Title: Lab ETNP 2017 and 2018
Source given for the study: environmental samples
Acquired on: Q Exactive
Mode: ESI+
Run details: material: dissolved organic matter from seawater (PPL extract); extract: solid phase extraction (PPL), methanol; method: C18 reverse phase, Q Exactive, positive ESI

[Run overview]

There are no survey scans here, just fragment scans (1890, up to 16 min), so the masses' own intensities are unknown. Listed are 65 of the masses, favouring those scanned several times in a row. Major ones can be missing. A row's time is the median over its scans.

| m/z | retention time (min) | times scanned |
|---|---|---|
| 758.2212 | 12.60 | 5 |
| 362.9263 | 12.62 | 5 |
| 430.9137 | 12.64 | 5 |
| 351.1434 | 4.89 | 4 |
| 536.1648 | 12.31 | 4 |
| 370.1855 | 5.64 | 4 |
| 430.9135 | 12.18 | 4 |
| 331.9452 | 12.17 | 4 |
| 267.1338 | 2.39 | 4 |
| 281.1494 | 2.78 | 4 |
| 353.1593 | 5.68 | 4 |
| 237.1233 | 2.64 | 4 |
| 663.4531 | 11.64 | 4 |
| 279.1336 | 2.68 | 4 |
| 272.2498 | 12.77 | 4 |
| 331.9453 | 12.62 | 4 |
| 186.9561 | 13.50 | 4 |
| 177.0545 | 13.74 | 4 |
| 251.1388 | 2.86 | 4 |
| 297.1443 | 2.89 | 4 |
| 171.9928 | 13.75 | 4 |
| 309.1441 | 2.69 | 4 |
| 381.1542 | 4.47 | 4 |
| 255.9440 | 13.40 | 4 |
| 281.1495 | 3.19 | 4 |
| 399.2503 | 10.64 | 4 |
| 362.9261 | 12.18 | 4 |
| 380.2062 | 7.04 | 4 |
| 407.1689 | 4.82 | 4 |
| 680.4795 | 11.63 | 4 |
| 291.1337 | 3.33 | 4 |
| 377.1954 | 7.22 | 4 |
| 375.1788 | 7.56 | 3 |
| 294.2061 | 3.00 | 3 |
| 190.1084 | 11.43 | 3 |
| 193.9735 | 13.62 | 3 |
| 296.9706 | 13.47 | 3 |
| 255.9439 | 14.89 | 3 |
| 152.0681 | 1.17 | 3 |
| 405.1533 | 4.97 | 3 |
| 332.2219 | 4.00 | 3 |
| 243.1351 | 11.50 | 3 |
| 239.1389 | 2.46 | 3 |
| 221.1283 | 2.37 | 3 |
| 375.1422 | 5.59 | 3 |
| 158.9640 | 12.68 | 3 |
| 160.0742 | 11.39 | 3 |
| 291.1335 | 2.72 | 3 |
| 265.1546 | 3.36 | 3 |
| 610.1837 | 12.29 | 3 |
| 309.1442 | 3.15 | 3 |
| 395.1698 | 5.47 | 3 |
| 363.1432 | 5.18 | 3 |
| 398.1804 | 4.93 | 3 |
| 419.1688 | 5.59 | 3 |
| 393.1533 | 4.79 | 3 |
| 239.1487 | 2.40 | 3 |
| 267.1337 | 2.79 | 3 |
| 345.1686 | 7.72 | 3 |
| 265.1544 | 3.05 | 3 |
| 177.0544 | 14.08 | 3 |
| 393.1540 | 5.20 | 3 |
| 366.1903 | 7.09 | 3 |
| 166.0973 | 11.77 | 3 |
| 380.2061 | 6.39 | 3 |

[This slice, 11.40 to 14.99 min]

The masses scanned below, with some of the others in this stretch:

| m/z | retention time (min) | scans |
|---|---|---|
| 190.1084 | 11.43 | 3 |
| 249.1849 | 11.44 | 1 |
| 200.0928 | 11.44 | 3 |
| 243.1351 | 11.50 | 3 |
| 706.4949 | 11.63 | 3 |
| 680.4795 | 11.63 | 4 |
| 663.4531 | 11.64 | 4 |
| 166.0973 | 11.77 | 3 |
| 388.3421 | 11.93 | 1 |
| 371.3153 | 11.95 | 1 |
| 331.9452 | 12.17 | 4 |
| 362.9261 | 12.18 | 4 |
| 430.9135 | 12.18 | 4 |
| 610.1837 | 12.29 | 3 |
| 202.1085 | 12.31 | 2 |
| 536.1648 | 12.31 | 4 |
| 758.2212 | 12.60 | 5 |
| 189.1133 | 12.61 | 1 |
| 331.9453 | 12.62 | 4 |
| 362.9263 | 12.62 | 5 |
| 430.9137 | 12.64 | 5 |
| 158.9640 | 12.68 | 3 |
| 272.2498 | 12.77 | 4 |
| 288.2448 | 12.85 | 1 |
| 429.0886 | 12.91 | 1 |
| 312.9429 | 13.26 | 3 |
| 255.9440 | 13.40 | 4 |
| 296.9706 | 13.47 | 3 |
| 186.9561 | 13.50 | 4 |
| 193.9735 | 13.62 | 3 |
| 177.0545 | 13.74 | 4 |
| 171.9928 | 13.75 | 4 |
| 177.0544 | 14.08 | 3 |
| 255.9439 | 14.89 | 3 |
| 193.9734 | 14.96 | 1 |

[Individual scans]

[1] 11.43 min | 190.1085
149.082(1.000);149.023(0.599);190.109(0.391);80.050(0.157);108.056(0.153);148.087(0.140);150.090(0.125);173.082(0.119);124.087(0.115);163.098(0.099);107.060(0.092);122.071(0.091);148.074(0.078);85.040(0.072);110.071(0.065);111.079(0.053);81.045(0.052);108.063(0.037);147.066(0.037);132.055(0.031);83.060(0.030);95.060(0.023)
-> Composition C9H12N5+; not identified further.
Fragment ions:
- 80.050 C5H6N+
- 81.045 C4H5N2+
- 107.060 C6H7N2+
- 108.056 C5H6N3+
- 110.071 C5H8N3+
- 122.071 C6H8N3+
- 124.087 C6H10N3+
- 148.087 C8H10N3+
- 149.082 C7H9N4+
- 150.090 C7H10N4+•
- 163.098 C8H11N4+
- 173.082 C9H9N4+
- 190.109 precursor

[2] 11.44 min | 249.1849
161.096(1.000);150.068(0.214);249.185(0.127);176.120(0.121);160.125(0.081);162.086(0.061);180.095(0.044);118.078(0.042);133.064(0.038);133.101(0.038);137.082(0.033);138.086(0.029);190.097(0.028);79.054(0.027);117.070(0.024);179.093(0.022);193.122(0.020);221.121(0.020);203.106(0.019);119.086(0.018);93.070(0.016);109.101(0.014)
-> Likely formula C16H24O2 ([M+H]+, ion C16H25O2+).
Fragment ions:
- 150.068 C9H10O2+•
- 161.096 C11H13O+
- 176.120 C12H16O+•
- 249.185 precursor

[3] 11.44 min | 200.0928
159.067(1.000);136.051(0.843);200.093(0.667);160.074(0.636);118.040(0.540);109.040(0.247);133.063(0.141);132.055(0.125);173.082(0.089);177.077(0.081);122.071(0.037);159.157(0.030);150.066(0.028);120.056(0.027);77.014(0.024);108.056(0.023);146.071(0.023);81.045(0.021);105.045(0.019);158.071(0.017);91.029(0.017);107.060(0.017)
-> Composition C10H10N5+; not identified further.
Fragment ions:
- 118.040 C6H4N3+
- 132.055 C7H6N3+
- 133.063 C7H7N3+•
- 159.067 C8H7N4+
- 160.074 C8H8N4+•
- 173.082 C9H9N4+
- 200.093 precursor

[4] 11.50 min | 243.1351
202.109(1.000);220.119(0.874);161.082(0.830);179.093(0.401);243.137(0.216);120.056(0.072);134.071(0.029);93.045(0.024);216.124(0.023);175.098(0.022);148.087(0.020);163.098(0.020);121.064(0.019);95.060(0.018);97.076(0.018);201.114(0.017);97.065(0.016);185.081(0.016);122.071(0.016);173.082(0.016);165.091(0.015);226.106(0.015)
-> Composition C12H15N6+; not identified further. This ion alone may not settle the call.
Fragment ions:
- 120.056 C6H6N3+
- 161.082 C8H9N4+
- 202.109 C10H12N5+
- 243.137 precursor

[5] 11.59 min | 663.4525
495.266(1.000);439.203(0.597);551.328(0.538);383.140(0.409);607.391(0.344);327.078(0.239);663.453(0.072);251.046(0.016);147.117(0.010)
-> Putatively Tris(2,4-di-tert-butylphenyl)phosphate (C42H63O4P, [M+H]+): c1(OP(=O)(Oc2ccc(C(C)(C)C)cc2C(C)(C)C)Oc2ccc(C(C)(C)C)cc2C(C)(C)C)ccc(C(C)(C)C)cc1C(C)(C)C.
Fragment ions:
- 383.140 C22H24O4P+
- 439.203 C26H32O4P+
- 495.266 C30H40O4P+
- 551.328 C34H48O4P+
- 607.391 C38H56O4P+
- 663.453 precursor

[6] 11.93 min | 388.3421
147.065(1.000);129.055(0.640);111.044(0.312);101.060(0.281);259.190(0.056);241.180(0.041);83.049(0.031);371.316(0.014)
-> Composition C22H46NO4+; not identified further.
Fragment ions:
- 101.060 C5H9O2+
- 111.044 C6H7O2+
- 129.055 C6H9O3+
- 147.065 C6H11O4+
- 259.190 C14H27O4+

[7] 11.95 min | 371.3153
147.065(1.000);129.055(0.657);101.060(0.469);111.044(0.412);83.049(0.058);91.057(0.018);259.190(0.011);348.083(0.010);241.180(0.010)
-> Putatively Di(2-ethylhexyl) adipate (C22H42O4, [M+H]+): CCCCC(CC)COC(=O)CCCCC(=O)OCC(CC)CCCC. Class: Fatty Acyls.
Fragment ions:
- 101.060 C5H9O2+
- 111.044 C6H7O2+
- 129.055 C6H9O3+
- 147.065 C6H11O4+
- 241.180 C14H25O3+ (*C(=O)CCCCC(=O)OCC(CC)CCCC)
- 259.190 C14H27O4+ (*OC(=O)CCCCC(=O)OCC(CC)CCCC)

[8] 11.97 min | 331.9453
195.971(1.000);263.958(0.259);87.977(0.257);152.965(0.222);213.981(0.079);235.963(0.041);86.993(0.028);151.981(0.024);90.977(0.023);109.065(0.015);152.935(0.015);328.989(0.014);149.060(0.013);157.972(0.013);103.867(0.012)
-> Reads as inorganic or metal-containing ion.

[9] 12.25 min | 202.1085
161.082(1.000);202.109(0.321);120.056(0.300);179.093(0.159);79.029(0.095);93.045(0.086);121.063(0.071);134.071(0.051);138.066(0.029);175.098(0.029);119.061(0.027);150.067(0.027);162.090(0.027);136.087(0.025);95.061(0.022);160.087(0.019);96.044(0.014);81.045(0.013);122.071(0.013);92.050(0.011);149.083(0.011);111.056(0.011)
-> Composition C10H12N5+; not identified further.
Fragment ions:
- 79.029 C4H3N2+
- 93.045 C5H5N2+
- 120.056 C6H6N3+
- 134.071 C7H8N3+
- 161.082 C8H9N4+
- 202.109 precursor

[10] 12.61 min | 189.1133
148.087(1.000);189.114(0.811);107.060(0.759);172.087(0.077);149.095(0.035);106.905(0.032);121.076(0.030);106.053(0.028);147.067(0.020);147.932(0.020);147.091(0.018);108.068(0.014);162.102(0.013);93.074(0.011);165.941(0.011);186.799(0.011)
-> Composition C10H13N4+; not identified further.
Fragment ions:
- 107.060 C6H7N2+
- 148.087 C8H10N3+
- 172.087 C10H10N3+
- 189.114 precursor

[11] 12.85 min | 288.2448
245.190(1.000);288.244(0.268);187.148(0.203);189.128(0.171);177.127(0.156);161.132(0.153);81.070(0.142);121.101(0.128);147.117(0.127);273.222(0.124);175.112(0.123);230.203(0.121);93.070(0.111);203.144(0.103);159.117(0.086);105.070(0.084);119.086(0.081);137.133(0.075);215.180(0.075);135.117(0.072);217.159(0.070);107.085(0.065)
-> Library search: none. No confident formula. Small ions: 161.132 C12H17+, 159.117 C12H15+, 147.117 C11H15+, 137.133 C10H17+, 135.117 C10H15+, 121.101 C9H13+, 119.086 C9H11+, 107.085 C8H11+, 105.070 C8H9+, 93.070 C7H9+, 81.070 C6H9+.

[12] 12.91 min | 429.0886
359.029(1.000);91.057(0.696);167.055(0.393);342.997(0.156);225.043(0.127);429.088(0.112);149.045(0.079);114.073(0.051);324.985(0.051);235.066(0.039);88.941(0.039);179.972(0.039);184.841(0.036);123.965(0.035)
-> Reads as siloxane background ion.

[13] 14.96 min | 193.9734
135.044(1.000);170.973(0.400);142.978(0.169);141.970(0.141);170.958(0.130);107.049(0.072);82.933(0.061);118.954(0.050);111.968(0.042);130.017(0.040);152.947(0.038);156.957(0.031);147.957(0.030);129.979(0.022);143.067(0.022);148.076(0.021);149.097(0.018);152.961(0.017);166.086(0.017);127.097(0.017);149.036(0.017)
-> Reads as inorganic or metal-containing ion.

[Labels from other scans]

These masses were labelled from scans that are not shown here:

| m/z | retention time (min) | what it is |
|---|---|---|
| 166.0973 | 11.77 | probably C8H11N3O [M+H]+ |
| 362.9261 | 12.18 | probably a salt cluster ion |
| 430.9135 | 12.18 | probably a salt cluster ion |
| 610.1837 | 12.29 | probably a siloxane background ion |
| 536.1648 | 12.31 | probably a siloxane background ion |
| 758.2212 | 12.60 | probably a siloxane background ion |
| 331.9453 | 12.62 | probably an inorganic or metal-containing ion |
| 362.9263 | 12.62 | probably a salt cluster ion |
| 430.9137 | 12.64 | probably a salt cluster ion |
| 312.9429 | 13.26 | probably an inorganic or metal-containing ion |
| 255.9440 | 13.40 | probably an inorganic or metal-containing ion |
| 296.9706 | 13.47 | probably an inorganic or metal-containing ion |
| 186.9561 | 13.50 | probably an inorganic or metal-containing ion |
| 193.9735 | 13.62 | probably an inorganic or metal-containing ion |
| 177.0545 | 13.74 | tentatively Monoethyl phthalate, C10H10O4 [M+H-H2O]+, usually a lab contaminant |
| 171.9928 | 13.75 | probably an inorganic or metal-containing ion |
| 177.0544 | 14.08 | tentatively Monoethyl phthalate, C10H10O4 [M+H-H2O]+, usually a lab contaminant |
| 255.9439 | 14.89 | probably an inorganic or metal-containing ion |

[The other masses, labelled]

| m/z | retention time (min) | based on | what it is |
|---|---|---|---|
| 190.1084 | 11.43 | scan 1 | C9H12N5+ |
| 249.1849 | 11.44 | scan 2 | probably C16H24O2 [M+H]+ |
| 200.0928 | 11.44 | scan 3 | C10H10N5+ |
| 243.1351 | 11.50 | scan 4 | probably C12H15N6+ |
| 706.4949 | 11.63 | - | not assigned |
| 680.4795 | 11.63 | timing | probably [M+NH4]+ of the molecule that gives 663.4531 (putatively Tris(2,4-di-tert-butylphenyl)phosphate), usually a lab contaminant |
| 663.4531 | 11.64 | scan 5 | putatively Tris(2,4-di-tert-butylphenyl)phosphate, C42H63O4P [M+H]+, usually a lab contaminant |
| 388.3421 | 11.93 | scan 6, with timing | probably [M+NH4]+ of the molecule that gives 371.3153 (putatively Di(2-ethylhexyl) adipate), usually a lab contaminant |
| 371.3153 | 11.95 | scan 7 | putatively Di(2-ethylhexyl) adipate, C22H42O4 [M+H]+, usually a lab contaminant |
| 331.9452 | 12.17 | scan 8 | probably an inorganic or metal-containing ion |
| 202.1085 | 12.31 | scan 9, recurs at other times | C10H12N5+ (perhaps background, or a peak's tail) |
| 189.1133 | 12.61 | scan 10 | C10H13N4+ |
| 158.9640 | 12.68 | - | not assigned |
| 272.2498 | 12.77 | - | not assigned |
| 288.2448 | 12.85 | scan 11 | not assigned |
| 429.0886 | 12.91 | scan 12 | probably a siloxane background ion |
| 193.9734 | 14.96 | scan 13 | probably an inorganic or metal-containing ion |

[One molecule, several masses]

- At 11.64 min, 2 masses probably come from one molecule, putatively Tris(2,4-di-tert-butylphenyl)phosphate (C42H63O4P), usually a lab contaminant: 663.4531 [M+H]+ and 680.4795 [M+NH4]+.
- At 11.95 min, 2 masses probably come from one molecule, putatively Di(2-ethylhexyl) adipate (C22H42O4), usually a lab contaminant: 371.3153 [M+H]+ and 388.3421 [M+NH4]+.